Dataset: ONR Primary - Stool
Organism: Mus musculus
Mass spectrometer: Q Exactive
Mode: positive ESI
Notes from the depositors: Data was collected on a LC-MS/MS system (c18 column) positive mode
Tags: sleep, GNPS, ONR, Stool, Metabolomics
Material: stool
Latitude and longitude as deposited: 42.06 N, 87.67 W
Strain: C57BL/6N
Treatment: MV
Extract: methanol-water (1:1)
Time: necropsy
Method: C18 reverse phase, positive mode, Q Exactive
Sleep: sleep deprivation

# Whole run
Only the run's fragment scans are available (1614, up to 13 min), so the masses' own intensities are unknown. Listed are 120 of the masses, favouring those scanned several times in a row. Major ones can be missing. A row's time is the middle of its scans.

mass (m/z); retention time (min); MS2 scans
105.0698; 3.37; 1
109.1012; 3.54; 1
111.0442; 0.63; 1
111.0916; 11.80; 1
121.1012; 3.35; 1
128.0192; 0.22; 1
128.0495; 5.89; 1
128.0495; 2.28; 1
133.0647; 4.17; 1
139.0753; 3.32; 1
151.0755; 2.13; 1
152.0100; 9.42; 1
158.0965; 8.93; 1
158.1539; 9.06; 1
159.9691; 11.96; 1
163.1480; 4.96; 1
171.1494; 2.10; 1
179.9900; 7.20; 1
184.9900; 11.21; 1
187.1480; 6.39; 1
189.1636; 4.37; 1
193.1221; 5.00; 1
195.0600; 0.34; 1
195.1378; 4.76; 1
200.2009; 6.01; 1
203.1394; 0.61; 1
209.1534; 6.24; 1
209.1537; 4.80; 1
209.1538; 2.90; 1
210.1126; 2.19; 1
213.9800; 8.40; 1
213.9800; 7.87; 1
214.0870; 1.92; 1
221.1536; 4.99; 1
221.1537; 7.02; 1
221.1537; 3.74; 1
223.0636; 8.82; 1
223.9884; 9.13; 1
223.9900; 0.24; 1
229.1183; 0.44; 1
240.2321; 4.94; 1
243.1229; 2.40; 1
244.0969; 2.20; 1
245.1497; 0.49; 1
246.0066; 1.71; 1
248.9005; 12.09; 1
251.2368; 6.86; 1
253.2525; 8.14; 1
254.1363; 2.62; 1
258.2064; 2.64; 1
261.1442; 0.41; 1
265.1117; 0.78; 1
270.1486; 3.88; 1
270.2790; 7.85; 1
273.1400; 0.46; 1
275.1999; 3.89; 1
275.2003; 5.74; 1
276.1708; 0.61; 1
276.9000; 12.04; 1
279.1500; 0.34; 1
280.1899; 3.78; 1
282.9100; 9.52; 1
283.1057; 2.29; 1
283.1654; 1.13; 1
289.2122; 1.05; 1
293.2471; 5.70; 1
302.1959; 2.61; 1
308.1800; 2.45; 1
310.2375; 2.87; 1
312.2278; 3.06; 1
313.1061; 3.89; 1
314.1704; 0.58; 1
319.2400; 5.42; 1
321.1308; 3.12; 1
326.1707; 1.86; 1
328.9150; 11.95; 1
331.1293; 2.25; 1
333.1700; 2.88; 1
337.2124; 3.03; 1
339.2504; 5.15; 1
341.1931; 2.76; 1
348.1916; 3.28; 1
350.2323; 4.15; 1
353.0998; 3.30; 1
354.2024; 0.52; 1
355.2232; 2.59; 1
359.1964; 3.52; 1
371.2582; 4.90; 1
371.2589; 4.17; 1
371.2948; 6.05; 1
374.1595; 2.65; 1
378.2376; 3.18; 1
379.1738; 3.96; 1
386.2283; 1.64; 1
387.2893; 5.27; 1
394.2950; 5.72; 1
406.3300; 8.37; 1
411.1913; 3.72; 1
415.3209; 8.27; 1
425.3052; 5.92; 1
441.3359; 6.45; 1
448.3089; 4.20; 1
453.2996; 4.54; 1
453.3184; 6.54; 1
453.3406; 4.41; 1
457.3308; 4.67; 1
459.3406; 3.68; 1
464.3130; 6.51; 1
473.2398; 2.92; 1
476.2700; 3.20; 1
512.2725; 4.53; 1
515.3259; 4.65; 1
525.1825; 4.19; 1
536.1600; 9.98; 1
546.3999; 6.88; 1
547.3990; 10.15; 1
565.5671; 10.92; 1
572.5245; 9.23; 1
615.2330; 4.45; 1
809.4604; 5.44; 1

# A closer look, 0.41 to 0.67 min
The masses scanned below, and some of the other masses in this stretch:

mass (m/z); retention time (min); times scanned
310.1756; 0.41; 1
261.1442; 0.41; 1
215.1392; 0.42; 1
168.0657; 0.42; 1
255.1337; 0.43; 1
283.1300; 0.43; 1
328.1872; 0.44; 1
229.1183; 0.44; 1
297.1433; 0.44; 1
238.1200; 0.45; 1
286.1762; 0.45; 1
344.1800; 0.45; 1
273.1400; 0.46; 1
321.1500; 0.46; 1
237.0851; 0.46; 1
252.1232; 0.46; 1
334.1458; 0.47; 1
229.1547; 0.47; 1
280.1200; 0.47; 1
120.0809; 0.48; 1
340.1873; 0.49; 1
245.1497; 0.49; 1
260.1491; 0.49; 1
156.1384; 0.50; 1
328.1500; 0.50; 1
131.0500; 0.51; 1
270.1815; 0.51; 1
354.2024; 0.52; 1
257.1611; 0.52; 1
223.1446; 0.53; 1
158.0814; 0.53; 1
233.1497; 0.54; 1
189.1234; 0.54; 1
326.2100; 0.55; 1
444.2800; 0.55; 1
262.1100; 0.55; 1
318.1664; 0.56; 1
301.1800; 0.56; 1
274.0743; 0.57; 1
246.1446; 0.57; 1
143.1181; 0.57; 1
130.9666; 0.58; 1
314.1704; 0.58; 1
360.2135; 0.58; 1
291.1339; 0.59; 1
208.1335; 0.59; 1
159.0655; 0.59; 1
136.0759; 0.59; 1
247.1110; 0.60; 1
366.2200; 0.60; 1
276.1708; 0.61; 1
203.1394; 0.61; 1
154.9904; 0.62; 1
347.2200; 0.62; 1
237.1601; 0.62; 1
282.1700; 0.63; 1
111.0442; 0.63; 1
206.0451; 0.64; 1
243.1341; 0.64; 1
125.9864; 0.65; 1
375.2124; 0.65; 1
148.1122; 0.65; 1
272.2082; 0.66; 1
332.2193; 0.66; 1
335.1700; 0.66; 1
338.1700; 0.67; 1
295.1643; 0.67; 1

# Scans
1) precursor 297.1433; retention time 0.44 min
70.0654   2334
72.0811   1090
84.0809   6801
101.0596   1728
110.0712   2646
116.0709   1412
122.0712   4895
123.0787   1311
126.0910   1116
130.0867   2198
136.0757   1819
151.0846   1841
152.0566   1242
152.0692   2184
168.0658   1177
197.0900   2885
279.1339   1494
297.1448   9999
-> Tentative composition C14H21N2O5+. This scan alone may not settle the call.
Peak formulas, by exact mass:
m/z 70.0654 C4H8N+
m/z 72.0811 C4H10N+
m/z 84.0809 C5H10N+
m/z 101.0596 C5H9O2+
m/z 116.0709 C5H10NO2+
m/z 126.0910 C7H12NO+
m/z 130.0867 C6H12NO2+
m/z 136.0757 C8H10NO+
m/z 168.0658 C8H10NO3+
m/z 279.1339 C14H19N2O4+ (H2O lost)
m/z 297.1448 C14H21N2O5+ (precursor)

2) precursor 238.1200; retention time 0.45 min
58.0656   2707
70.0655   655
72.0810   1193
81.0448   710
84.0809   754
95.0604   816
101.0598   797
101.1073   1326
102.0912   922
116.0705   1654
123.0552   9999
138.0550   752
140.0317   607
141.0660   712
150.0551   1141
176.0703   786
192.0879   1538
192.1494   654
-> Low-mass fragments fit 141.0660 C6H9N2O2+, 138.0550 C7H8NO2+, 116.0705 C5H10NO2+, 101.1073 C5H13N2+, 101.0598 C5H9O2+, 95.0604 C5H7N2+, 84.0809 C5H10N+, 81.0448 C4H5N2+, 72.0810 C4H10N+, 70.0655 C4H8N+, 58.0656 C3H8N+.

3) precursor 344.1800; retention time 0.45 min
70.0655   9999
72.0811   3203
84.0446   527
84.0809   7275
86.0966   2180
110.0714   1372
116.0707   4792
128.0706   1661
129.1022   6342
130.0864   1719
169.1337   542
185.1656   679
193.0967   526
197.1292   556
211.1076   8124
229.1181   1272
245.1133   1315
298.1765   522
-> Ion C15H26N3O6+, likely [M+H]+ of C15H25N3O6; structure open.
Peak formulas, by exact mass:
m/z 70.0655 C4H8N+
m/z 72.0811 C4H10N+
m/z 84.0446 C4H6NO+
m/z 84.0809 C5H10N+
m/z 86.0966 C5H12N+
m/z 110.0714 C5H8N3+
m/z 116.0707 C5H10NO2+
m/z 128.0706 C6H10NO2+
m/z 129.1022 C6H13N2O+
m/z 130.0864 C6H12NO2+
m/z 169.1337 C9H17N2O+
m/z 185.1656 C10H21N2O+
m/z 193.0967 C10H13N2O2+
m/z 197.1292 C10H17N2O2+
m/z 211.1076 C10H15N2O3+
m/z 229.1181 C10H17N2O4+
m/z 245.1133 C10H17N2O5+ (C5H9NO lost)
m/z 298.1765 C14H24N3O4+ (CH2O2 lost)

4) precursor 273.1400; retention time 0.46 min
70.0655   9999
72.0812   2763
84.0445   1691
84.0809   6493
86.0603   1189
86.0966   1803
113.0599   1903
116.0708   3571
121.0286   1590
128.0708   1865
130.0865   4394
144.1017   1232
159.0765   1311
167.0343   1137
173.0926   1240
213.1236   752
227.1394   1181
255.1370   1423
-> Low-mass fragments fit 130.0865 C6H12NO2+, 128.0708 C6H10NO2+, 116.0708 C5H10NO2+, 86.0966 C5H12N+, 86.0603 C4H8NO+, 84.0809 C5H10N+, 84.0445 C4H6NO+, 72.0812 C4H10N+, 70.0655 C4H8N+.

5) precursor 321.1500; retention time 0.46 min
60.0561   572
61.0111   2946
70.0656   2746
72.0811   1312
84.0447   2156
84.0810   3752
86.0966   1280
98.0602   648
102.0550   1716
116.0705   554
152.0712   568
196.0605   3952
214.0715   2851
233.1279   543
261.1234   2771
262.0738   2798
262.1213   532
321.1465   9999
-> Low-mass fragments fit 116.0705 C5H10NO2+, 102.0550 C4H8NO2+, 98.0602 C5H8NO+, 86.0966 C5H12N+, 84.0810 C5H10N+, 84.0447 C4H6NO+, 72.0811 C4H10N+, 70.0656 C4H8N+.

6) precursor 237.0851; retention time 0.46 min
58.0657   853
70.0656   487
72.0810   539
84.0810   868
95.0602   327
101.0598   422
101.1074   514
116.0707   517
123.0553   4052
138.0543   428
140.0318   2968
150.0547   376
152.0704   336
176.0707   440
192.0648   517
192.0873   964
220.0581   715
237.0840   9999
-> Tentative composition C9H14N2NaO4+.
Peak formulas, by exact mass:
m/z 58.0657 C3H8N+
m/z 70.0656 C4H8N+
m/z 72.0810 C4H10N+
m/z 84.0810 C5H10N+
m/z 95.0602 C5H7N2+
m/z 101.0598 C5H9O2+
m/z 101.1074 C5H13N2+
m/z 116.0707 C5H10NO2+
m/z 123.0553 C6H7N2O+
m/z 138.0543 C7H8NO2+ (C2H6NNaO2 lost)
m/z 140.0318 C4H7NNaO3+ (C5H7NO lost)
m/z 150.0547 C8H8NO2+
m/z 152.0704 C8H10NO2+ (CH4NNaO2 lost)
m/z 220.0581 C9H11NNaO4+ (NH3 lost)
m/z 237.0840 C9H14N2NaO4+ (precursor)

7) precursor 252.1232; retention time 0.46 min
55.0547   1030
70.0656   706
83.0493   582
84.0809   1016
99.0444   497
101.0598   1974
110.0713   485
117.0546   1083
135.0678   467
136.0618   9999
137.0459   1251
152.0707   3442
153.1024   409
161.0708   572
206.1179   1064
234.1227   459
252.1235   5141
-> Ion C13H18NO4+, likely [M+H]+ of C13H17NO4; structure open.

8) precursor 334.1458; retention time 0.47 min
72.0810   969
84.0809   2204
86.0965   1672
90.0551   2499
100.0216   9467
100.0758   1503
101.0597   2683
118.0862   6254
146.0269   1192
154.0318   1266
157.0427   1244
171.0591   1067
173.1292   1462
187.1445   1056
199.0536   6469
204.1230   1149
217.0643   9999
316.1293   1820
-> Low-mass fragments fit 118.0862 C5H12NO2+, 101.0597 C5H9O2+, 100.0758 C5H10NO+, 90.0551 C3H8NO2+, 86.0965 C5H12N+, 84.0809 C5H10N+, 72.0810 C4H10N+.

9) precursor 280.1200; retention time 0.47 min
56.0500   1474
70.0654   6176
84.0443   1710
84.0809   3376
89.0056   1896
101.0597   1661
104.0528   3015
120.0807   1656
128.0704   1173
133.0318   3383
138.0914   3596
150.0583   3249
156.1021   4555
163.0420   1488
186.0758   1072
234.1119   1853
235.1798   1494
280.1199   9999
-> Tentative composition C11H22NO5S+.
Peak formulas, by exact mass:
m/z 56.0500 C3H6N+
m/z 70.0654 C4H8N+
m/z 84.0443 C4H6NO+
m/z 84.0809 C5H10N+
m/z 89.0056 C3H5OS+
m/z 101.0597 C5H9O2+
m/z 104.0528 C4H10NS+
m/z 120.0807 C8H10N+
m/z 128.0704 C6H10NO2+
m/z 133.0318 C5H9O2S+
m/z 138.0914 C8H12NO+
m/z 150.0583 C5H12NO2S+
m/z 156.1021 C8H14NO2+
m/z 163.0420 C6H11O3S+
m/z 186.0758 C8H12NO4+
m/z 280.1199 C11H22NO5S+ (precursor)

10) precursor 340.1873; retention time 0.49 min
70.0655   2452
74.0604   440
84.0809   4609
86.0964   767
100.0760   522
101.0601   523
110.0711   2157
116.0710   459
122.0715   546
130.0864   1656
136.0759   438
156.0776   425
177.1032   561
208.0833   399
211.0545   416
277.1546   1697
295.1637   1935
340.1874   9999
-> Tentative composition C16H26N3O5+.
Peak formulas, by exact mass:
m/z 70.0655 C4H8N+
m/z 74.0604 C3H8NO+
m/z 84.0809 C5H10N+
m/z 86.0964 C5H12N+
m/z 100.0760 C5H10NO+
m/z 101.0601 C5H9O2+
m/z 110.0711 C5H8N3+
m/z 116.0710 C5H10NO2+
m/z 122.0715 C6H8N3+
m/z 130.0864 C6H12NO2+
m/z 136.0759 C8H10NO+
m/z 156.0776 C6H10N3O2+
m/z 177.1032 C10H13N2O+
m/z 277.1546 C15H21N2O3+ (CH5NO2 lost)
m/z 340.1874 C16H26N3O5+ (precursor)

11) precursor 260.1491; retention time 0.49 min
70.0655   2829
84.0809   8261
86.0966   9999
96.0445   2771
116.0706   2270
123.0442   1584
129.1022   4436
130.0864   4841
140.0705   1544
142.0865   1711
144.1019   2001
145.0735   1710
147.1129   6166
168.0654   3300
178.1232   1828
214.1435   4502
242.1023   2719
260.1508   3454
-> Tentative composition C12H22NO5+.
Peak formulas, by exact mass:
m/z 70.0655 C4H8N+
m/z 84.0809 C5H10N+
m/z 86.0966 C5H12N+
m/z 96.0445 C5H6NO+
m/z 116.0706 C5H10NO2+
m/z 123.0442 C7H7O2+
m/z 130.0864 C6H12NO2+
m/z 140.0705 C7H10NO2+
m/z 142.0865 C7H12NO2+
m/z 144.1019 C7H14NO2+
m/z 178.1232 C11H16NO+
m/z 214.1435 C11H20NO3+ (CH2O2 lost)
m/z 260.1508 C12H22NO5+ (precursor)

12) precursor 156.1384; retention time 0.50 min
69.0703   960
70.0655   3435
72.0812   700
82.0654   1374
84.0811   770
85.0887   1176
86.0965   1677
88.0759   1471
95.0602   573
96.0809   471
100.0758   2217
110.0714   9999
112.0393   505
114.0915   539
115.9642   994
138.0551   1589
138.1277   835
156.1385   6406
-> Composition C9H18NO+; not identified further.

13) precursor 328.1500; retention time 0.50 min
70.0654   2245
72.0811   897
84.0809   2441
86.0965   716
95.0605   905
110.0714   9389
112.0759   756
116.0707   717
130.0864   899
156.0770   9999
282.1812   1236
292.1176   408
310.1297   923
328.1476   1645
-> Tentative composition C14H22N3O6+.
Peak formulas, by exact mass:
m/z 70.0654 C4H8N+
m/z 72.0811 C4H10N+
m/z 84.0809 C5H10N+
m/z 86.0965 C5H12N+
m/z 95.0605 C5H7N2+
m/z 110.0714 C5H8N3+
m/z 116.0707 C5H10NO2+
m/z 130.0864 C6H12NO2+
m/z 156.0770 C6H10N3O2+
m/z 328.1476 C14H22N3O6+ (precursor)

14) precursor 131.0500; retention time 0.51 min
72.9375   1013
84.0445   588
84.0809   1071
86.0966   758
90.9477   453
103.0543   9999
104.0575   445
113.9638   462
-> Precursor loses CO to 103.0543. Low-mass fragments fit 103.0543 C8H7+, 84.0809 C5H10N+.

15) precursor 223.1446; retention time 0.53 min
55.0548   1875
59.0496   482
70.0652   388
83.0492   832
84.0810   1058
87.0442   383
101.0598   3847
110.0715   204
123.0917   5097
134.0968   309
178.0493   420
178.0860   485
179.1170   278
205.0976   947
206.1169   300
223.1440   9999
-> Tentative composition C12H19N2O2+.
Peak formulas, by exact mass:
m/z 55.0548 C4H7+
m/z 59.0496 C3H7O+
m/z 70.0652 C4H8N+
m/z 83.0492 C5H7O+
m/z 84.0810 C5H10N+
m/z 87.0442 C4H7O2+
m/z 101.0598 C5H9O2+
m/z 123.0917 C7H11N2+
m/z 134.0968 C9H12N+ (C3H7NO2 lost)
m/z 178.0860 C10H12NO2+ (C2H7N lost)
m/z 179.1170 C10H15N2O+ (C2H4O lost)
m/z 206.1169 C12H16NO2+ (NH3 lost)
m/z 223.1440 C12H19N2O2+ (precursor)

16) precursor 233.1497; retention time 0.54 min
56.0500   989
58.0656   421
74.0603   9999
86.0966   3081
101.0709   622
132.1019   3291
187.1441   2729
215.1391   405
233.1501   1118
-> Ion C10H21N2O4+, likely [M+H]+ of C10H20N2O4; structure open. Likely class: Carboxylic acids and derivatives.
Peak formulas, by exact mass:
m/z 56.0500 C3H6N+
m/z 58.0656 C3H8N+
m/z 74.0603 C3H8NO+
m/z 86.0966 C5H12N+
m/z 101.0709 C4H9N2O+
m/z 132.1019 C6H14NO2+
m/z 187.1441 C9H19N2O2+ (CH2O2 lost)
m/z 215.1391 C10H19N2O3+ (H2O lost)
m/z 233.1501 C10H21N2O4+ (precursor)

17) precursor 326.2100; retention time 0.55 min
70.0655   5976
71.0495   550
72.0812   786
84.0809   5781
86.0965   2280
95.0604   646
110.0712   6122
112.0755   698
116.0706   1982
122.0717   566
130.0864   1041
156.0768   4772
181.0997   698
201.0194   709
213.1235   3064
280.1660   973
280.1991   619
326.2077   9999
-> Low-mass fragments fit 130.0864 C6H12NO2+, 116.0706 C5H10NO2+, 110.0712 C5H8N3+, 95.0604 C5H7N2+, 86.0965 C5H12N+, 84.0809 C5H10N+, 72.0812 C4H10N+, 71.0495 C4H7O+, 70.0655 C4H8N+.

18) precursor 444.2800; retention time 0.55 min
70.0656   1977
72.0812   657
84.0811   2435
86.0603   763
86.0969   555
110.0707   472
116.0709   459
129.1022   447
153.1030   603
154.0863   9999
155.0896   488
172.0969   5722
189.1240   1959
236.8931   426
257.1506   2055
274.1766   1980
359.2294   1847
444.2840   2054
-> Low-mass fragments fit 172.0969 C8H14NO3+, 154.0863 C8H12NO2+, 153.1030 C8H13N2O+, 86.0969 C5H12N+, 86.0603 C4H8NO+, 84.0811 C5H10N+, 72.0812 C4H10N+, 70.0656 C4H8N+.

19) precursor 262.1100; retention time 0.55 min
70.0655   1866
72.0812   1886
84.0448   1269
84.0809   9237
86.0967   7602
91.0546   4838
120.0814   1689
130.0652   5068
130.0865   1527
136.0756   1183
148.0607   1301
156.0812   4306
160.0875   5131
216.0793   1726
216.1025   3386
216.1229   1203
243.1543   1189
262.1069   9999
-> Tentative composition C14H16NO4+.
Peak formulas, by exact mass:
m/z 70.0655 C4H8N+
m/z 72.0812 C4H10N+
m/z 84.0448 C4H6NO+
m/z 84.0809 C5H10N+
m/z 91.0546 C7H7+
m/z 120.0814 C8H10N+
m/z 130.0652 C9H8N+
m/z 130.0865 C6H12NO2+
m/z 136.0756 C8H10NO+
m/z 148.0607 C5H10NO4+
m/z 156.0812 C11H10N+
m/z 160.0875 C11H12O+•
m/z 216.0793 C13H12O3+•
m/z 216.1025 C13H14NO2+ (CH2O2 lost)
m/z 262.1069 C14H16NO4+ (precursor)

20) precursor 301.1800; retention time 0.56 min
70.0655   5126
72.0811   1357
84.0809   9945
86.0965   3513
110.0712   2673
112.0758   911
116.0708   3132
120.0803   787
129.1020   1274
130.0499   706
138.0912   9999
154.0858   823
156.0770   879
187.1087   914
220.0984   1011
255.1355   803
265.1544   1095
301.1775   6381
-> Low-mass fragments fit 120.0803 C8H10N+, 112.0758 C6H10NO+, 110.0712 C5H8N3+, 86.0965 C5H12N+, 84.0809 C5H10N+, 72.0811 C4H10N+, 70.0655 C4H8N+.

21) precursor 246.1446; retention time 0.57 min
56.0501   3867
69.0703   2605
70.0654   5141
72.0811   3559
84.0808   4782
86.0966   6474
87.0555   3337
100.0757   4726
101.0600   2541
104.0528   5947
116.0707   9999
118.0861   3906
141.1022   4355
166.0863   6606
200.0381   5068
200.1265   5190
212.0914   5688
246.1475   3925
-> Ion C10H20N3O4+, likely [M+H]+ of C10H19N3O4; structure open. Likely class: Carboxylic acids and derivatives.
Peak formulas, by exact mass:
m/z 56.0501 C3H6N+
m/z 69.0703 C5H9+
m/z 70.0654 C4H8N+
m/z 72.0811 C4H10N+
m/z 84.0808 C5H10N+
m/z 86.0966 C5H12N+
m/z 87.0555 C3H7N2O+
m/z 100.0757 C5H10NO+
m/z 101.0600 C5H9O2+
m/z 116.0707 C5H10NO2+
m/z 118.0861 C5H12NO2+
m/z 141.1022 C7H13N2O+
m/z 166.0863 C9H12NO2+
m/z 246.1475 C10H20N3O4+ (precursor)
Structure candidates for C10H19N3O4 [M+H]+, most likely first:
7% Asparaginyl-Isoleucine, CCC(C)C(NC(=O)C(N)CC(N)=O)C(=O)O
5% Asn-Leu, CC(C)CC(NC(=O)C(N)CC(N)=O)C(=O)O
88% other

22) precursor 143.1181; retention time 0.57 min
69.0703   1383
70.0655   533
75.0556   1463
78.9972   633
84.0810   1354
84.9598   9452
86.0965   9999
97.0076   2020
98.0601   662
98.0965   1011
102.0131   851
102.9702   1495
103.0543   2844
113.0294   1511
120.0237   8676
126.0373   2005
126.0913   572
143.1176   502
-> Ion C7H15N2O+, likely [M+H]+ of C7H14N2O; structure open. Much of the strong signal is not assigned to this ion.

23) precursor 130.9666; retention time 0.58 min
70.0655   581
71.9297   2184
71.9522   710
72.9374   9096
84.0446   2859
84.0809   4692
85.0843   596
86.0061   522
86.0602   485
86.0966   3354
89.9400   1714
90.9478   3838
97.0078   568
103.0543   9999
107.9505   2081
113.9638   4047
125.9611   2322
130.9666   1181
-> Probably not a sample metabolite as such: iron adduct ion, FeC2H5NO2+.

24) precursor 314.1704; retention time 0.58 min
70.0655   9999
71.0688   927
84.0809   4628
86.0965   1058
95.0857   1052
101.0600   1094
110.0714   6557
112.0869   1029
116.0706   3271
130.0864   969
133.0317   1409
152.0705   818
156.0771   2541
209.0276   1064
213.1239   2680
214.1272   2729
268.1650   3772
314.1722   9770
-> Tentative composition C14H24N3O5+. Another ion of the same compound would help confirm this.
Peak formulas, by exact mass:
m/z 70.0655 C4H8N+
m/z 84.0809 C5H10N+
m/z 86.0965 C5H12N+
m/z 95.0857 C7H11+
m/z 101.0600 C5H9O2+
m/z 110.0714 C5H8N3+
m/z 112.0869 C5H10N3+
m/z 116.0706 C5H10NO2+
m/z 130.0864 C6H12NO2+
m/z 152.0705 C8H10NO2+
m/z 156.0771 C6H10N3O2+
m/z 213.1239 C10H17N2O3+
m/z 268.1650 C13H22N3O3+ (CH2O2 lost)
m/z 314.1722 C14H24N3O5+ (precursor)

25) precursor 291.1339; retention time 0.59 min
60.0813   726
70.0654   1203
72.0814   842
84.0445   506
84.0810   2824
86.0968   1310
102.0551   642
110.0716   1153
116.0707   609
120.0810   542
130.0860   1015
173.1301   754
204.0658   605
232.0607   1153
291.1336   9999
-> Tentative composition C15H19N2O4+.
Peak formulas, by exact mass:
m/z 60.0813 C3H10N+
m/z 70.0654 C4H8N+
m/z 72.0814 C4H10N+
m/z 84.0445 C4H6NO+
m/z 84.0810 C5H10N+
m/z 86.0968 C5H12N+
m/z 102.0551 C4H8NO2+
m/z 116.0707 C5H10NO2+
m/z 120.0810 C8H10N+
m/z 130.0860 C6H12NO2+
m/z 204.0658 C11H10NO3+ (C4H9NO lost)
m/z 232.0607 C12H10NO4+ (C3H9N lost)
m/z 291.1336 C15H19N2O4+ (precursor)

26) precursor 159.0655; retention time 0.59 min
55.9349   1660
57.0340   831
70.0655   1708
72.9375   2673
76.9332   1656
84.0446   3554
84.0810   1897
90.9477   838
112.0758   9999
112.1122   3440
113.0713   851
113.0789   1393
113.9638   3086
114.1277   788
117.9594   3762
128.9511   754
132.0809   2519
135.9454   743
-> Low-mass fragments fit 113.0713 C5H9N2O+, 84.0446 C4H6NO+, 57.0340 C3H5O+.

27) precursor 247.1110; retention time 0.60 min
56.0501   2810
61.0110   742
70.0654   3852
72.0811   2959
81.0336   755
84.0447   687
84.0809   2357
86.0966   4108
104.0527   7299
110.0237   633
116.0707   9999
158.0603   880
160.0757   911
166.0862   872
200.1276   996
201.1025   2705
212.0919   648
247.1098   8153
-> [M+H]+ of C10H18N2O3S; probably Methionylproline, CSCCC(N)C(=O)N1CCCC1C(=O)O or a near isomer. Likely class: Carboxylic acids and derivatives.
Peak formulas, by exact mass:
m/z 56.0501 C3H6N+
m/z 61.0110 C2H5S+
m/z 70.0654 C4H8N+
m/z 72.0811 C4H10N+
m/z 81.0336 C5H5O+
m/z 84.0447 C4H6NO+
m/z 84.0809 C5H10N+
m/z 86.0966 C5H12N+
m/z 104.0527 C4H10NS+
m/z 110.0237 C5H4NO2+
m/z 116.0707 C5H10NO2+
m/z 160.0757 C10H10NO+
m/z 166.0862 C9H12NO2+
m/z 200.1276 C10H18NO3+ (HNS lost)
m/z 247.1098 C10H19N2O3S+ (precursor)

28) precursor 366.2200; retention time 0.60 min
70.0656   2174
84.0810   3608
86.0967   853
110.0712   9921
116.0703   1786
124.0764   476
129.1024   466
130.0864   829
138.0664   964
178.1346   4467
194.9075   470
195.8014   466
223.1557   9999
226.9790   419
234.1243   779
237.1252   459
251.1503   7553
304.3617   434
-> Low-mass fragments fit 130.0864 C6H12NO2+, 116.0703 C5H10NO2+, 110.0712 C5H8N3+, 86.0967 C5H12N+, 84.0810 C5H10N+, 70.0656 C4H8N+.

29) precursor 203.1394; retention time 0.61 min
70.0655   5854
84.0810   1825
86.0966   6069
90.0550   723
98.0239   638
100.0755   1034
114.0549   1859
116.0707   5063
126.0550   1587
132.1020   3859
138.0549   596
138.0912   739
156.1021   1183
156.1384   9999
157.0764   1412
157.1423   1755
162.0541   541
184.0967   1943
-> Ion C9H19N2O3+, likely [M+H]+ of C9H18N2O3; structure open. This scan alone may not settle the call.
Peak formulas, by exact mass:
m/z 70.0655 C4H8N+
m/z 84.0810 C5H10N+
m/z 86.0966 C5H12N+
m/z 90.0550 C3H8NO2+
m/z 98.0239 C4H4NO2+
m/z 100.0755 C5H10NO+
m/z 114.0549 C5H8NO2+ (C4H11NO lost)
m/z 116.0707 C5H10NO2+ (C4H9NO lost)
m/z 126.0550 C6H8NO2+
m/z 132.1020 C6H14NO2+ (C3H5NO lost)
m/z 138.0912 C8H12NO+
m/z 156.1021 C8H14NO2+ (CH5NO lost)
Structure candidates for C9H18N2O3 [M+H]+, most likely first:
5% Ala-Leu, CC(C)CC(NC(=O)C(C)N)C(=O)O
4% 2-(3-aminopropanoylamino)-3-methylpentanoic acid, CCC(C)C(NC(=O)CCN)C(=O)O
3% Ala-Ile, CCC(C)C(NC(=O)C(C)N)C(=O)O
88% other

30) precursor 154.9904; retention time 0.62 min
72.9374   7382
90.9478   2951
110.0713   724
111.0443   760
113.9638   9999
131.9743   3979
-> Reads as inorganic or metal-containing ion.

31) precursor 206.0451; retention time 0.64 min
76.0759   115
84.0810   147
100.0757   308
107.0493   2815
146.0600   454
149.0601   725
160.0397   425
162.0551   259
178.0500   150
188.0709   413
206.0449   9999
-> Ion C10H8NO4+, likely [M+H]+ of C10H7NO4; structure open.
Peak formulas, by exact mass:
m/z 107.0493 C7H7O+ (C3HNO3 lost)
m/z 160.0397 C9H6NO2+ (CH2O2 lost)
m/z 162.0551 C9H8NO2+ (CO2 lost)
m/z 178.0500 C9H8NO3+ (CO lost)
m/z 206.0449 C10H8NO4+ (precursor)
Structure candidates for C10H7NO4 [M+H]+, most likely first:
6% xanthurenic acid, O=C(O)c1cc(O)c2cccc(O)c2n1
4% 6-hydroxykynurenic acid, O=C(O)c1cc(=O)c2cc(O)ccc2[nH]1
90% other

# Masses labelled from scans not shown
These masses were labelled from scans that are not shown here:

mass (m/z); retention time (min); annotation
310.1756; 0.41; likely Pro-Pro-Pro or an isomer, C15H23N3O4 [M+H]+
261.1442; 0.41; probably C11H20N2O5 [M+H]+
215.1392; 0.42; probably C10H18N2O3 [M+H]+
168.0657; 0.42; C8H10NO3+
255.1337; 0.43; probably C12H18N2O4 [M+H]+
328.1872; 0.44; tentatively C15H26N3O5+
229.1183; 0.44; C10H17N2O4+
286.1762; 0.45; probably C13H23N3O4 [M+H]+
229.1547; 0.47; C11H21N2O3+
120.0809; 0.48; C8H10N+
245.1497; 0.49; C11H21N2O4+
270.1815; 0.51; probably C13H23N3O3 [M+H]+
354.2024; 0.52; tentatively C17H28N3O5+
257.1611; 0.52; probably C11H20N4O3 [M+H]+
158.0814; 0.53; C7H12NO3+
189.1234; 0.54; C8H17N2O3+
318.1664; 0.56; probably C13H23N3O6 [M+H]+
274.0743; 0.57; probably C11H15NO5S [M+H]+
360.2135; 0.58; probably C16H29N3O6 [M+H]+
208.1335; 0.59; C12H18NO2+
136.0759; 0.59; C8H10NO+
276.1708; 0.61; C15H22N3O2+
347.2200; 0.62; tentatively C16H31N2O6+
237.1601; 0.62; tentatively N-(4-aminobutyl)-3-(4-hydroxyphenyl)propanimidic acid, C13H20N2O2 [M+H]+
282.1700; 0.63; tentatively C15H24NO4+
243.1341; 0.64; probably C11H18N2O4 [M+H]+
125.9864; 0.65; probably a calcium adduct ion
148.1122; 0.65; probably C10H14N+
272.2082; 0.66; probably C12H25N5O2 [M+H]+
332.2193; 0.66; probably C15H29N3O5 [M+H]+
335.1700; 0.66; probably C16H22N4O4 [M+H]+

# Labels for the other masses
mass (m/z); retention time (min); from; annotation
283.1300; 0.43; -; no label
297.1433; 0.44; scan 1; tentatively C14H21N2O5+
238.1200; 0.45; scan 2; no label
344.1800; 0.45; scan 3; probably C15H25N3O6 [M+H]+
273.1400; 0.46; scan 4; no label
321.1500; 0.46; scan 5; no label
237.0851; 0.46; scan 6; tentatively C9H14N2NaO4+
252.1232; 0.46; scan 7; probably C13H17NO4 [M+H]+
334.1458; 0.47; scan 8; no label
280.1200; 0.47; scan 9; tentatively C11H22NO5S+
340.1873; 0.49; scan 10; tentatively C16H26N3O5+
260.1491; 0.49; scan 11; tentatively C12H22NO5+
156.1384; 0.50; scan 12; probably C9H18NO+
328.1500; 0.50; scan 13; tentatively C14H22N3O6+
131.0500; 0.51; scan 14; no label
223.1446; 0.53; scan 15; tentatively C12H19N2O2+
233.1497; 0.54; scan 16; probably C10H20N2O4 [M+H]+
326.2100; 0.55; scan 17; no label
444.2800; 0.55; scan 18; no label
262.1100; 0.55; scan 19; tentatively C14H16NO4+
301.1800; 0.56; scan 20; no label
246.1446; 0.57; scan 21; probably C10H19N3O4 [M+H]+
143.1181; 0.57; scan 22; probably C7H14N2O [M+H]+ (the spectrum may be mixed)
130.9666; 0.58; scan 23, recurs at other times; probably an iron adduct ion (perhaps background, or a peak's tail)
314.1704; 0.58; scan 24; tentatively C14H24N3O5+
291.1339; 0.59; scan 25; tentatively C15H19N2O4+
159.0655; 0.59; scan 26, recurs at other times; no label (perhaps background, or a peak's tail)
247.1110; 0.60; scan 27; likely Methionylproline or an isomer, C10H18N2O3S [M+H]+
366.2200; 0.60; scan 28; no label
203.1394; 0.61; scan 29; probably C9H18N2O3 [M+H]+
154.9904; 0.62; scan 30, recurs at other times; probably an inorganic or metal-containing ion (perhaps background, or a peak's tail)
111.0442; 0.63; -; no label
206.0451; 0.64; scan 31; probably C10H7NO4 [M+H]+
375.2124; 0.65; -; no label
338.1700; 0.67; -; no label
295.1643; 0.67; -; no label